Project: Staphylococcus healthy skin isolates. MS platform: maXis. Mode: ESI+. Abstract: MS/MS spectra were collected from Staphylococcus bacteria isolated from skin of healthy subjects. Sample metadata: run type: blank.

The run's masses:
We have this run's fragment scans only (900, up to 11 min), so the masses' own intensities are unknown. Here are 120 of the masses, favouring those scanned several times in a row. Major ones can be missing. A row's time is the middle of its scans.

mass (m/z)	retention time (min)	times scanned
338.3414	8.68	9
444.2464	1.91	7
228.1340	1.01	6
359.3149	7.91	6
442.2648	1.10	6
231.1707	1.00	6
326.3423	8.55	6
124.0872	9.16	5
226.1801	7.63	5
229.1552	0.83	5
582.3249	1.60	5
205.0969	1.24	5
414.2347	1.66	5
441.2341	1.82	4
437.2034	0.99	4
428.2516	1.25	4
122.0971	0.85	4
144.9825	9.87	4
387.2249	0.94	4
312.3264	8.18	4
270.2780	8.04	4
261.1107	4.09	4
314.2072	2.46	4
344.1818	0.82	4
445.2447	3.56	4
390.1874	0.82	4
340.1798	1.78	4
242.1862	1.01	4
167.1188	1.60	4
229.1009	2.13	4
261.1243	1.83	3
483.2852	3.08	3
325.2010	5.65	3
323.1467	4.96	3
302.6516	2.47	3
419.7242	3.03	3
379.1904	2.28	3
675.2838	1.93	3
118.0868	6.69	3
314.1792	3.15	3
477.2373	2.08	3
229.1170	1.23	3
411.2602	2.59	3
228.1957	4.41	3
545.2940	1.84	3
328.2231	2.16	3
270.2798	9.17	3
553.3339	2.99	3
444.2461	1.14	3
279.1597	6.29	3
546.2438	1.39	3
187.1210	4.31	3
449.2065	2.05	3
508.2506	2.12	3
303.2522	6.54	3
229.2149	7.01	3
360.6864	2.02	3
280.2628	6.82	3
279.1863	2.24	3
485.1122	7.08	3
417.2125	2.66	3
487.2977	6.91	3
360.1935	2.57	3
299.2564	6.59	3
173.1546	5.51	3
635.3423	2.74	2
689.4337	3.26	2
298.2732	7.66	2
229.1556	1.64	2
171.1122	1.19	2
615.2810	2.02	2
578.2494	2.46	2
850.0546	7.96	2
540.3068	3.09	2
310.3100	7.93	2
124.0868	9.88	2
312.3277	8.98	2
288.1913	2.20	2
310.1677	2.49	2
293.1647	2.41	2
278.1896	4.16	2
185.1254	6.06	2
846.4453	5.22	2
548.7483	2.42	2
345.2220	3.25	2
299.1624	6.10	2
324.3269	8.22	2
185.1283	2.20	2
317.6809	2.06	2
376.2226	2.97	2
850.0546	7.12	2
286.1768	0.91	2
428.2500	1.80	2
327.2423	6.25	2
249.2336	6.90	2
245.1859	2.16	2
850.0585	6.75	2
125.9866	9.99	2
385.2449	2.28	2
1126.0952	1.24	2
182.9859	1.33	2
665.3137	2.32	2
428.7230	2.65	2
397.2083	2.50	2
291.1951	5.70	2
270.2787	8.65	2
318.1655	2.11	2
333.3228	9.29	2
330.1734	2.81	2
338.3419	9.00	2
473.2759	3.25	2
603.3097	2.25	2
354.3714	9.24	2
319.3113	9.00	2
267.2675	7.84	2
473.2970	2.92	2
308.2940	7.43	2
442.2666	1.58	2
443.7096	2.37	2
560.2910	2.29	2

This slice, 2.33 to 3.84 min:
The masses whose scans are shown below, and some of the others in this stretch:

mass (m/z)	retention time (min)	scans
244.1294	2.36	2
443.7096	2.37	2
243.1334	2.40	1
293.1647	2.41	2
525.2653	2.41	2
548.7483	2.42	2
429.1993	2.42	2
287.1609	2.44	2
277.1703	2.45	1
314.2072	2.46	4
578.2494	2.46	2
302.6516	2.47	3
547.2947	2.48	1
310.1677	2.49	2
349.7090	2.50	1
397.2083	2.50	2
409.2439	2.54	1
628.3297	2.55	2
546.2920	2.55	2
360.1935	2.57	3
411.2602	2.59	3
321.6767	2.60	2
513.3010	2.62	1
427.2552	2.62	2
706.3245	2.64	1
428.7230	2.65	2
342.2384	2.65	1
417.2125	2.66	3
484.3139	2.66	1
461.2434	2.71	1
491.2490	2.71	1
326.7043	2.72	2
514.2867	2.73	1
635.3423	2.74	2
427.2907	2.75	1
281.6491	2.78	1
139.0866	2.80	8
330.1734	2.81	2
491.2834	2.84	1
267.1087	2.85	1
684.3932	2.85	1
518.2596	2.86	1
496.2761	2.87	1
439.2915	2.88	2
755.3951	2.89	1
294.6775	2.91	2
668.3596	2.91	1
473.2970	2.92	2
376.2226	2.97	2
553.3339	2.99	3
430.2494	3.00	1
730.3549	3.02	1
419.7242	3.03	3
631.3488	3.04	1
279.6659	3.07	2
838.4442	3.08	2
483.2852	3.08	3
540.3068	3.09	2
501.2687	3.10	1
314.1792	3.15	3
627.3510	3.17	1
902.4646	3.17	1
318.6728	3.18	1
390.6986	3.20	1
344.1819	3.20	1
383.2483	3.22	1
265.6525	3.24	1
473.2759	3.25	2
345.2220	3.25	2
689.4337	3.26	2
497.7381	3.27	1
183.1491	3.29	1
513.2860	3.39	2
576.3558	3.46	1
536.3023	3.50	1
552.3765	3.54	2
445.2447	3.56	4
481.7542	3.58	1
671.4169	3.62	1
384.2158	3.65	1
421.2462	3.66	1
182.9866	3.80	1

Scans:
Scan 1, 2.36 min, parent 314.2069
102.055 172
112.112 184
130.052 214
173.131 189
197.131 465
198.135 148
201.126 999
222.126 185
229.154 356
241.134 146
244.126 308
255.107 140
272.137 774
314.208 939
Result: Composition C15H28N3O4+; not identified further. This scan alone may not settle the call.

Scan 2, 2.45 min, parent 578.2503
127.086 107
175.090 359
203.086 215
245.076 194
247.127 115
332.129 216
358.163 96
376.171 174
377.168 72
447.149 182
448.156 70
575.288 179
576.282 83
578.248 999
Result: Unknown.

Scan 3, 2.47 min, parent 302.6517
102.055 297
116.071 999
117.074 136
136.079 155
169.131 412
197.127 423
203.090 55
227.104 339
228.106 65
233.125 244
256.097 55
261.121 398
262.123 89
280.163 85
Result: Fragments with one fitting formula: 102.055 C4H8NO2+.

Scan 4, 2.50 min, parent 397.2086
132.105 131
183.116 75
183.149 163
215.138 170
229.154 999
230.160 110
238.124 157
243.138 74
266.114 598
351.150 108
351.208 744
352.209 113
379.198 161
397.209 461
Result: C18H29N4O6+; most likely C18H28N4O6 as [M+H]+. No structure assigned.
Ranked candidates for C18H28N4O6 [M+H]+:
CCC(C)C(NC(=O)C1CCCN1C(=O)CNC(=O)C1CCC(=O)N1)C(=O)O (in silico), p=0.18
CC(C)CC(NC(=O)C1CCCN1C(=O)CNC(=O)C1CCC(=O)N1)C(=O)O (in silico), p=0.05
not listed, p=0.77
Peak formulas, by exact mass:
397.209 = precursor
379.198 = C18H27N4O5+ (loss of H2O)
266.114 = C12H16N3O4+
243.138 = C16H19O2+
238.124 = C16H16NO+
229.154 = C11H21N2O3+
215.138 = C10H19N2O3+
183.149 = C10H19N2O+
183.116 = C14H15+

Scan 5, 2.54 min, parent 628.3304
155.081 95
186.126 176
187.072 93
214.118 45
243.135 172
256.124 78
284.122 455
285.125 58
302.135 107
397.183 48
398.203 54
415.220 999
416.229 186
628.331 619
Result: C27H46N7O10+; most likely C27H45N7O10 as [M+H]+. No structure assigned.
Ranked candidates for C27H45N7O10 [M+H]+:
CCC(C)C(NC(=O)C(CCC(=O)O)NC(=O)CNC(=O)C1CCCN1C(=O)C(NC(=O)C(N)CC(N)=O)C(C)C)C(=O)O (in silico), p=0.08
CC(C)CC(NC(=O)C(CCC(=O)O)NC(=O)CNC(=O)C1CCCN1C(=O)C(NC(=O)C(N)CC(N)=O)C(C)C)C(=O)O (in silico), p=0.03
not listed, p=0.89
Peak formulas, by exact mass:
628.331 = precursor
256.124 = C6H18N5O6+
214.118 = C9H16N3O3+
186.126 = C13H16N+
155.081 = C7H11N2O2+

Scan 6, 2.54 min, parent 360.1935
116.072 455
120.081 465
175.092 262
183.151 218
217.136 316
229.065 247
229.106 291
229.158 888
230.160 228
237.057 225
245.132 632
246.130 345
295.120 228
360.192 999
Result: Tentatively Pro-Phe-Pro, O=C(NC(Cc1ccccc1)C(=O)N1CCCC1C(=O)O)C1CCCN1 or a related isomer (C19H25N3O4, [M+H]+). This scan alone may not settle the call.
Peak formulas, by exact mass:
360.192 = precursor
246.130 = C18H16N+
229.158 = C16H21O+
183.151 = C10H19N2O+
120.081 = C8H10N+
116.072 = C5H10NO2+

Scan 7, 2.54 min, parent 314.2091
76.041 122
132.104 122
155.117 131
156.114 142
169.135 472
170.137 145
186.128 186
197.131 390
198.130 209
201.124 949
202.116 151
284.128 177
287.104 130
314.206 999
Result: Composition C15H28N3O4+; not identified further. This scan alone may not settle the call.
Peak formulas, by exact mass:
314.206 = precursor
202.116 = C8H16N3O3+
201.124 = C9H17N2O3+
186.128 = C13H16N+
156.114 = C7H14N3O+
155.117 = C8H15N2O+
76.041 = C2H6NO2+

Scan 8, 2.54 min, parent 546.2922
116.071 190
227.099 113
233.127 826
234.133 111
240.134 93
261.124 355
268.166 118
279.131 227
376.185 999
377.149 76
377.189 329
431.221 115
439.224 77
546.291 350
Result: Tentative composition C27H40N5O7+.
Ranked candidates for C27H39N5O7 [M+H]+:
CC(N)C(=O)NC(C(=O)N1CCCC1C(=O)NC(Cc1ccc(O)cc1)C(=O)N1CCCC1C(=O)O)C(C)C, p=0.16
CCCC(NC(=O)C(C)N)C(=O)N1CCCC1C(=O)NC(Cc1ccc(O)cc1)C(=O)N1CCCC1C(=O)O (in silico), p=0.05
not listed, p=0.79
Peak formulas, by exact mass:
546.291 = precursor
439.224 = C25H31N2O5+
377.149 = C17H21N4O6+
268.166 = C13H22N3O3+
240.134 = C11H18N3O3+
233.127 = C13H17N2O2+
227.099 = C5H15N4O6+
116.071 = C5H10NO2+

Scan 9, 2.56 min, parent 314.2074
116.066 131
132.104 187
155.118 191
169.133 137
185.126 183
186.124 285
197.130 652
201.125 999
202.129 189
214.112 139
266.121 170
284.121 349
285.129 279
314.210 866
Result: Composition C15H28N3O4+; not identified further. This scan alone may not settle the call.
Peak formulas, by exact mass:
314.210 = precursor
201.125 = C9H17N2O3+
197.130 = C10H17N2O2+
186.124 = C8H16N3O2+
185.126 = C9H17N2O2+
169.133 = C9H17N2O+
155.118 = C8H15N2O+

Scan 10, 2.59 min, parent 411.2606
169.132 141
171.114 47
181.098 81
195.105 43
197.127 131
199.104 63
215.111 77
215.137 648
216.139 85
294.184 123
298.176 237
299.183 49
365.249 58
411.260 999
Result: C20H35N4O5+; most likely C20H34N4O5 as [M+H]+. No structure assigned. This scan alone may not settle the call.
Peak formulas, by exact mass:
411.260 = precursor
215.137 = C10H19N2O3+
199.104 = C4H15N4O5+
197.127 = C10H17N2O2+
181.098 = C9H13N2O2+
171.114 = C8H15N2O2+
169.132 = C9H17N2O+

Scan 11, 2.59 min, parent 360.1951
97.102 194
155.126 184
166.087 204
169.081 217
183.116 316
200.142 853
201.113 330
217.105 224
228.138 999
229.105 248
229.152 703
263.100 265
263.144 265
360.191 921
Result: Fragments with one fitting formula: 97.102 C7H13+. Candidate ion formulas, none certain: C16H30N3O4S+, score 0.11.

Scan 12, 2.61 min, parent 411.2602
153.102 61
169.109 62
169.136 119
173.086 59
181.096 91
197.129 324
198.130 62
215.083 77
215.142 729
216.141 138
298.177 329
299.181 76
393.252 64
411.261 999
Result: C20H35N4O5+; most likely C20H34N4O5 as [M+H]+. No structure assigned. This scan alone may not settle the call.
Peak formulas, by exact mass:
411.261 = precursor
393.252 = C20H33N4O4+ (loss of H2O)
215.142 = C15H19O+
197.129 = C10H17N2O2+
181.096 = C9H13N2O2+
169.109 = C7H13N4O+
153.102 = C8H13N2O+

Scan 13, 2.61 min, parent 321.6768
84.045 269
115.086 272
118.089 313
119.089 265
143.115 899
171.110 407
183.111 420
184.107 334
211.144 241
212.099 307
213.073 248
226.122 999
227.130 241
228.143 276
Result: Fragments with one fitting formula: 115.086 C5H11N2O+, 84.045 C4H6NO+.

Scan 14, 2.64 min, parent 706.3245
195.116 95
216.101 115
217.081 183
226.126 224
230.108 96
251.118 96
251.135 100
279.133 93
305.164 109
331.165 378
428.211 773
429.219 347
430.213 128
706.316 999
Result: C32H48N7O9S+; most likely C32H47N7O9S as [M+H]+. No structure assigned. This scan alone may not settle the call.
Ranked candidates for C32H47N7O9S [M+H]+:
CSCCC(N)C(=O)NC(Cc1ccccc1)C(=O)N1CCCC1C(=O)N1CCCC1C(=O)NC(CCC(N)=O)C(=O)NC(CO)C(=O)O (in silico), p=0.15
not listed, p=0.85

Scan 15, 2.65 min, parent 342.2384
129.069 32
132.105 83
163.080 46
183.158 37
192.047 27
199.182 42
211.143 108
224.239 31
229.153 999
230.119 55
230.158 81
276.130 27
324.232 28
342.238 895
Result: C17H32N3O4+; most likely C17H31N3O4 as [M+H]+. No structure assigned.
Ranked candidates for C17H31N3O4 [M+H]+:
diprotin A, CCC(C)C(N)C(=O)N1CCCC1C(=O)NC(C(=O)O)C(C)CC, p=0.18
not listed, p=0.82
Peak formulas, by exact mass:
342.238 = precursor
229.153 = C11H21N2O3+
211.143 = C11H19N2O2+
199.182 = C11H23N2O+

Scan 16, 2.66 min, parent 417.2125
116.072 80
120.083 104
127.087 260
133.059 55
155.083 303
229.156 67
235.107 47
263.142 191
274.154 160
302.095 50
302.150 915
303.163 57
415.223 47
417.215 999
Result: C21H29N4O5+; most likely C21H28N4O5 as [M+H]+. No structure assigned.
Ranked candidates for C21H28N4O5 [M+H]+:
NCC(=O)N1CCCC1C(=O)NC(Cc1ccccc1)C(=O)N1CCCC1C(=O)O (in silico), p=0.16
not listed, p=0.84
Peak formulas, by exact mass:
417.215 = precursor
302.150 = C16H20N3O3+
274.154 = C15H20N3O2+
235.107 = C12H15N2O3+
155.083 = C7H11N2O2+
133.059 = C4H9N2O3+
127.087 = C6H11N2O+
120.083 = C8H10N+
116.072 = C5H10NO2+

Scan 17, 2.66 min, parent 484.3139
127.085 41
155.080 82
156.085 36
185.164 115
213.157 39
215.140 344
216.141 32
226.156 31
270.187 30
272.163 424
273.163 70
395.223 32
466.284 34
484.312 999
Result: C23H42N5O6+; most likely C23H41N5O6 as [M+H]+. No structure assigned.
Ranked candidates for C23H41N5O6 [M+H]+:
CC(C)CC(NC(=O)C(N)C(C)C)C(=O)NCC(=O)N1CCCC1C(=O)NC(C(=O)O)C(C)C, p=0.19
not listed, p=0.81
Peak formulas, by exact mass:
484.312 = precursor
272.163 = C12H22N3O4+
226.156 = C11H20N3O2+
215.140 = C10H19N2O3+
185.164 = C10H21N2O+

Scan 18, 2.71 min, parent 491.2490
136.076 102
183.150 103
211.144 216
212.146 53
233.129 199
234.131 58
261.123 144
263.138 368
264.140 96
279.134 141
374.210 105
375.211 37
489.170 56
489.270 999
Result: C24H35N4O7+; most likely C24H34N4O7 as [M+H]+. No structure assigned.
Peak formulas, by exact mass:
263.138 = C14H19N2O3+
261.123 = C14H17N2O3+
233.129 = C13H17N2O2+
211.144 = C11H19N2O2+
183.150 = C10H19N2O+
136.076 = C8H10NO+

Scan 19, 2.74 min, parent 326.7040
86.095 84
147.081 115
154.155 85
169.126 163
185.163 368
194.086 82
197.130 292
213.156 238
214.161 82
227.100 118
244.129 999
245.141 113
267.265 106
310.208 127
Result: Fragments with one fitting formula: 86.095 C5H12N+.

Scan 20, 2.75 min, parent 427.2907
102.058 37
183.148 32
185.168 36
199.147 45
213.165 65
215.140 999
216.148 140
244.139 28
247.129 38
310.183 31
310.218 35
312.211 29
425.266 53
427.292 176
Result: Tentative composition C21H39N4O5+.
Ranked candidates for C21H38N4O5 [M+H]+:
CC(C)CC(NC(=O)C(N)C(C)C)C(=O)N1CCCC1C(=O)NC(C(=O)O)C(C)C, p=0.20
CCC(C)C(NC(=O)C(N)C(C)C)C(=O)N1CCCC1C(=O)NC(C(=O)O)C(C)C (in silico), p=0.03
not listed, p=0.77
Peak formulas, by exact mass:
427.292 = precursor
216.148 = C13H18N3+
215.140 = C10H19N2O3+
213.165 = C16H21+
199.147 = C15H19+

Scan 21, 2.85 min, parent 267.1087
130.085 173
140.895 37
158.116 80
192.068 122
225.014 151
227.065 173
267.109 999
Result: Tentative composition C14H16N2NaO2+. This ion alone may not settle the call.

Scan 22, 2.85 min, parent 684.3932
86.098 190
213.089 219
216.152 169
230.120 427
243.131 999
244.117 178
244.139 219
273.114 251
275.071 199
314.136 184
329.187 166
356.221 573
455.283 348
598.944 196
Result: C31H54N7O10+; most likely C31H53N7O10 as [M+H]+. No structure assigned. This scan alone may not settle the call.
Peak formulas, by exact mass:
243.131 = C6H19N4O6+

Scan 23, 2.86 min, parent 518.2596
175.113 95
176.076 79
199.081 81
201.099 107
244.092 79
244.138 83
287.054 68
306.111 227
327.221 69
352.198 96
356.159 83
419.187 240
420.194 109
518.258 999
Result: Tentative composition C23H37N5NaO7+. This ion alone may not settle the call.
Peak formulas, by exact mass:
518.258 = precursor
420.194 = C20H31NNaO7+ (loss of C3H6N4)
419.187 = C18H28N4NaO6+ (loss of C5H9NO)
306.111 = C14H16N3O5+
287.054 = C13H12NaO6+
175.113 = C12H15O+

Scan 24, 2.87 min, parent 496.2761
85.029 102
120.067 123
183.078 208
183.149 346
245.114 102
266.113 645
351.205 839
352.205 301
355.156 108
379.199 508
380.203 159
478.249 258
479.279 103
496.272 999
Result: C23H38N5O7+; most likely C23H37N5O7 as [M+H]+. No structure assigned. This scan alone may not settle the call.
Ranked candidates for C23H37N5O7 [M+H]+:
CCC(C)C(NC(=O)C1CCCN1C(=O)CNC(=O)C1CCC(=O)N1)C(=O)NC(C(=O)O)C(C)C (in silico), p=0.12
CC(C)CC(NC(=O)C1CCCN1C(=O)CNC(=O)C1CCC(=O)N1)C(=O)NC(C(=O)O)C(C)C (in silico), p=0.03
not listed, p=0.85
Peak formulas, by exact mass:
496.272 = precursor
379.199 = C18H27N4O5+
266.113 = C12H16N3O4+
245.114 = C10H17N2O5+
183.149 = C10H19N2O+
120.067 = C4H10NO3+
85.029 = C4H5O2+

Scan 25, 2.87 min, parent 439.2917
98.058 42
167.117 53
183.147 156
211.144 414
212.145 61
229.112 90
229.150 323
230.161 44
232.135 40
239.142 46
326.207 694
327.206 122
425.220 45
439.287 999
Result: C22H39N4O5+; most likely C22H38N4O5 as [M+H]+. No structure assigned.
Ranked candidates for C22H38N4O5 [M+H]+:
CC(C)CC(N)C(=O)N1CCCC1C(=O)N1CCCC1C(=O)NC(CC(C)C)C(=O)O, p=0.09
CCC(C)C(N)C(=O)N1CCCC1C(=O)N1CCCC1C(=O)NC(CC(C)C)C(=O)O (in silico), p=0.07
CCC(C)C(NC(=O)C1CCCN1C(=O)C1CCCN1C(=O)C(N)CC(C)C)C(=O)O (in silico), p=0.04
CCC(C)C(N)C(=O)N1CCCC1C(=O)N1CCCC1C(=O)NC(C(=O)O)C(C)CC (in silico), p=0.04
not listed, p=0.76
Peak formulas, by exact mass:
439.287 = precursor
239.142 = C17H19O+
232.135 = C14H18NO2+
211.144 = C11H19N2O2+
183.147 = C10H19N2O+
167.117 = C9H15N2O+

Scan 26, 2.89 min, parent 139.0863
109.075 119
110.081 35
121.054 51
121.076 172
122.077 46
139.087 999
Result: C7H11N2O+; most likely C7H10N2O as [M+H]+. No structure assigned.
Ranked candidates for C7H10N2O [M+H]+:
(2,5-dimethylpyrimidin-4-yl)methanol, Cc1ncc(C)c(CO)n1, p=0.22
3-(2-methyl-1H-imidazol-5-yl)prop-2-en-1-ol, Cc1ncc(C=CCO)[nH]1, p=0.11
2-(6-methylpyrazin-2-yl)ethanol, Cc1cncc(CCO)n1, p=0.05
not listed, p=0.62
Peak formulas, by exact mass:
139.087 = precursor
121.076 = C7H9N2+ (loss of H2O)
109.075 = C6H9N2+ (loss of CH2O)

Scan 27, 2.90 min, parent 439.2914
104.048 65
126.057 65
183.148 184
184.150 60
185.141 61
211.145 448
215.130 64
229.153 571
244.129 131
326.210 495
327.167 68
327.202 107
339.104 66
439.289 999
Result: Tentative composition C22H39N4O5+.
Ranked candidates for C22H38N4O5 [M+H]+:
CCC(C)C(N)C(=O)N1CCCC1C(=O)N1CCCC1C(=O)NC(C(=O)O)C(C)CC (in silico), p=0.05
CC(C)CC(N)C(=O)N1CCCC1C(=O)N1CCCC1C(=O)NC(CC(C)C)C(=O)O, p=0.05
CCC(C)C(NC(=O)C1CCCN1C(=O)C1CCCN1C(=O)C(N)CC(C)C)C(=O)O (in silico), p=0.03
not listed, p=0.87
Peak formulas, by exact mass:
439.289 = precursor
327.202 = C15H27N4O4+
327.167 = C14H23N4O5+
244.129 = C10H18N3O4+
229.153 = C11H21N2O3+
211.145 = C11H19N2O2+
183.148 = C10H19N2O+
104.048 = C7H6N+

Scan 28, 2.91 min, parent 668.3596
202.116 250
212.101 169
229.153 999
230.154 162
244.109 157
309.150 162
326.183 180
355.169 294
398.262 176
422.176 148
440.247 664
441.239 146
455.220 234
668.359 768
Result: C30H50N7O10+; most likely C30H49N7O10 as [M+H]+. No structure assigned. This scan alone may not settle the call.
Peak formulas, by exact mass:
668.359 = precursor
455.220 = C19H31N6O7+
244.109 = C13H14N3O2+
229.153 = C11H21N2O3+

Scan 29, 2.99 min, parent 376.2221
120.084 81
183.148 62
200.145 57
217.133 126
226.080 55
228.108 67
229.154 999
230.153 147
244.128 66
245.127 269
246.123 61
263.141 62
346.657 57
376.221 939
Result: Tentative composition C20H30N3O4+.
Ranked candidates for C20H29N3O4 [M+H]+:
Phe-Pro-Ile, CCC(C)C(NC(=O)C1CCCN1C(=O)C(N)Cc1ccccc1)C(=O)O, p=0.38
CC(C)C(NC(=O)C1CCN(C(=O)C(N)Cc2ccccc2)CC1)C(=O)O, p=0.07
not listed, p=0.55
Peak formulas, by exact mass:
376.221 = precursor
246.123 = C13H16N3O2+
245.127 = C14H17N2O2+
244.128 = C10H18N3O4+
230.153 = C15H20NO+
229.154 = C11H21N2O3+
226.080 = C9H12N3O4+
217.133 = C13H17N2O+
200.145 = C14H18N+
183.148 = C10H19N2O+

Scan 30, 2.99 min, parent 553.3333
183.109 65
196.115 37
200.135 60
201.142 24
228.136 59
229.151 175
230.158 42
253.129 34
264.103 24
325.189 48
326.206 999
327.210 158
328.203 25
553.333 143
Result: Tentatively CCC(C)C(NC(=O)C(N)CC(N)=O)C(=O)N1CCCC1C(=O)N1CCCC1C(=O)NC(CC(C)C)C(=O)O or a related isomer (C26H44N6O7, [M+H]+).
Ranked candidates for C26H44N6O7 [M+H]+:
CCC(C)C(NC(=O)C(N)CC(N)=O)C(=O)N1CCCC1C(=O)N1CCCC1C(=O)NC(CC(C)C)C(=O)O, p=0.17
CC(C)CC(NC(=O)C1CCCN1C(=O)C1CCCN1C(=O)C(NC(=O)C(N)CCC(N)=O)C(C)C)C(=O)O (in silico), p=0.05
CCC(C)C(NC(=O)C1CCCN1C(=O)C1CCCN1C(=O)C(NC(=O)C(N)CC(N)=O)C(C)CC)C(=O)O (in silico), p=0.03
not listed, p=0.75
Peak formulas, by exact mass:
553.333 = precursor
325.189 = C15H25N4O4+
230.158 = C9H20N5O2+
183.109 = C4H15N4O4+

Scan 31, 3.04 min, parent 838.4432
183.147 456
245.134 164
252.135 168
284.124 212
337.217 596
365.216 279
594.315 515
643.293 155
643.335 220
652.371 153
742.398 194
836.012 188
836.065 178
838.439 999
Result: C41H60N9O10+; most likely C41H59N9O10 as [M+H]+. No structure assigned. This scan alone may not settle the call.
Ranked candidates for C41H59N9O10 [M+H]+:
CCC(C)C(NC(=O)C1CCCN1C(=O)CNC(=O)C1CCCN1C(=O)C(Cc1ccccc1)NC(=O)C1CCCN1)C(=O)N1CCCC1C(=O)NC(CC(N)=O)C(=O)O, p=0.46
CC(C)CC(NC(=O)C1CCCN1C(=O)CNC(=O)C1CCCN1C(=O)C(Cc1ccccc1)NC(=O)C1CCCN1)C(=O)N1CCCC1C(=O)NC(CC(N)=O)C(=O)O (in silico), p=0.04
not listed, p=0.50
Peak formulas, by exact mass:
838.439 = precursor
252.135 = C12H18N3O3+

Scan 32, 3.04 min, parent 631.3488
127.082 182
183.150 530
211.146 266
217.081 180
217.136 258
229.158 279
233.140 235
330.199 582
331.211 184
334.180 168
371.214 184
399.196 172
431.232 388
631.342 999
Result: Tentative composition C31H47N6O8+. This scan alone may not settle the call.
Peak formulas, by exact mass:
631.342 = precursor
431.232 = C22H31N4O5+
334.180 = C22H24NO2+
229.158 = C16H21O+
217.136 = C13H17N2O+
183.150 = C10H19N2O+

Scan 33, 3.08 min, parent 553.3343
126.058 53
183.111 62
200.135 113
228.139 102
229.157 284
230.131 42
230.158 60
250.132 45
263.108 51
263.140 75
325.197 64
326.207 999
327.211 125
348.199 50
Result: C26H45N6O7+; most likely C26H44N6O7 as [M+H]+. No structure assigned.
Peak formulas, by exact mass:
230.131 = C13H16N3O+
228.139 = C15H18NO+

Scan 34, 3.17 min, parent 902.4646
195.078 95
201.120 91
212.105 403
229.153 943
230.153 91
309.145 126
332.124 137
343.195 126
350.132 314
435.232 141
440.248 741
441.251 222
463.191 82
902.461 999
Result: C42H64N9O13+; most likely C42H63N9O13 as [M+H]+. No structure assigned.
Ranked candidates for C42H63N9O13 [M+H]+:
CCC(C)C(NC(=O)C1CCCN1C(=O)C(CC(N)=O)NC(=O)C1CCCN1C(=O)C(NC(=O)C(CC(=O)O)NC(=O)C(CO)NC(=O)C(N)Cc1ccccc1)C(C)CC)C(=O)O, p=0.14
not listed, p=0.86
Peak formulas, by exact mass:
902.461 = precursor
230.153 = C15H20NO+

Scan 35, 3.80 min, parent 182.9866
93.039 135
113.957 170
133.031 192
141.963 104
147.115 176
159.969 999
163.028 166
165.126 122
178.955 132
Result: Likely inorganic or metal-containing ion. This scan alone may not settle the call.

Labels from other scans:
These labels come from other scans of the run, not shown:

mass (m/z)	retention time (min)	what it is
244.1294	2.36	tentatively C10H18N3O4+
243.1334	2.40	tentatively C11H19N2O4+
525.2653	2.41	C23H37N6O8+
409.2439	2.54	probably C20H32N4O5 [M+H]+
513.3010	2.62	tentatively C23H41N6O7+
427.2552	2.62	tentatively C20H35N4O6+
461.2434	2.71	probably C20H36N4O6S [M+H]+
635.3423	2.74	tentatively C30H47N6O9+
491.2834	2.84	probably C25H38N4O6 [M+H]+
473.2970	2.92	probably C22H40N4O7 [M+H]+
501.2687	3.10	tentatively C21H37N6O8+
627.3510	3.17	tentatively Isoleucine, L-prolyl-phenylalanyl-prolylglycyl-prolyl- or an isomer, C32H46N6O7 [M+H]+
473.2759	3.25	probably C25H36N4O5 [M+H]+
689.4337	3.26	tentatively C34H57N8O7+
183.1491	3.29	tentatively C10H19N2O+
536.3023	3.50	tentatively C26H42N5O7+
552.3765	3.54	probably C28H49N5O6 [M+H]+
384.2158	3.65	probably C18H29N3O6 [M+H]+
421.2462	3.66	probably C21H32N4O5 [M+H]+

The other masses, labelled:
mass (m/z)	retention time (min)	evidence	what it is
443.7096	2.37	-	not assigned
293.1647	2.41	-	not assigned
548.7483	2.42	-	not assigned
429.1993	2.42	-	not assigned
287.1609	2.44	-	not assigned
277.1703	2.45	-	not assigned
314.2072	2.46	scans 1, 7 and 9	probably C15H28N3O4+
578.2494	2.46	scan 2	not assigned
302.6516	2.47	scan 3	not assigned
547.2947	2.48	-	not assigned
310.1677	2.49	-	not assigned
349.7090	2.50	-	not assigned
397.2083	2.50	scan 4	probably C18H28N4O6 [M+H]+
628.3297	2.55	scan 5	probably C27H45N7O10 [M+H]+
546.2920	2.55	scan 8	tentatively C27H40N5O7+
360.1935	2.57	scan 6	tentatively Pro-Phe-Pro or an isomer, C19H25N3O4 [M+H]+
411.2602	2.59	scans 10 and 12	probably C20H34N4O5 [M+H]+
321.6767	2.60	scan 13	not assigned
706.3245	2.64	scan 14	probably C32H47N7O9S [M+H]+
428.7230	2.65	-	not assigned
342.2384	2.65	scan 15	probably C17H31N3O4 [M+H]+
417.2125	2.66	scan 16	probably C21H28N4O5 [M+H]+
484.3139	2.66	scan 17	probably C23H41N5O6 [M+H]+
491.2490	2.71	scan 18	probably C24H34N4O7 [M+H]+
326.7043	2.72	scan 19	not assigned
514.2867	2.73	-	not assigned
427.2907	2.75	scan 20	tentatively C21H39N4O5+
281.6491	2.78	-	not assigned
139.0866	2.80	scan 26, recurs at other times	probably C7H10N2O [M+H]+ (perhaps background, or a peak's tail)
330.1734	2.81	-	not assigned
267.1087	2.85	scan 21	tentatively C14H16N2NaO2+
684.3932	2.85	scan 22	probably C31H53N7O10 [M+H]+
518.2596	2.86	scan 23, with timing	probably [M+Na]+ of the molecule that gives 496.2761 (C23H37N5O7)
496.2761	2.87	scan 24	probably C23H37N5O7 [M+H]+
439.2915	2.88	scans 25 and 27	probably C22H38N4O5 [M+H]+
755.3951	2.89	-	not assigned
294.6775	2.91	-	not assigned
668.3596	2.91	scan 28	probably C30H49N7O10 [M+H]+
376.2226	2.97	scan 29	tentatively C20H30N3O4+
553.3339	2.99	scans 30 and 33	tentatively CCC(C)C(NC(=O)C(N)CC(N)=O)C(=O)N1CCCC1C(=O)N1CCCC1C(=O)NC(CC(C)C)C(=O)O or an isomer, C26H44N6O7 [M+H]+
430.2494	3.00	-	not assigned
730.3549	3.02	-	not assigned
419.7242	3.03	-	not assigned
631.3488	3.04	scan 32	tentatively C31H47N6O8+
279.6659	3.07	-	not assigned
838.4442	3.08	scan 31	probably C41H59N9O10 [M+H]+
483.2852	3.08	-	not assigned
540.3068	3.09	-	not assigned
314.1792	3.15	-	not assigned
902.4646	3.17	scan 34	probably C42H63N9O13 [M+H]+
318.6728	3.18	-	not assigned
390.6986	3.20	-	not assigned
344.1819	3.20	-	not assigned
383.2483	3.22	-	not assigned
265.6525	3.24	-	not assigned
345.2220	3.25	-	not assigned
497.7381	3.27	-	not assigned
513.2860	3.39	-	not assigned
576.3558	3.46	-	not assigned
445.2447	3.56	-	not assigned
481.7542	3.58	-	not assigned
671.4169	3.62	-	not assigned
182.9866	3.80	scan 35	probably an inorganic or metal-containing ion

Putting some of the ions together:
- At 2.87 min, 2 masses probably come from one molecule, C23H37N5O7: 496.2761 [M+H]+ and 518.2596 [M+Na]+.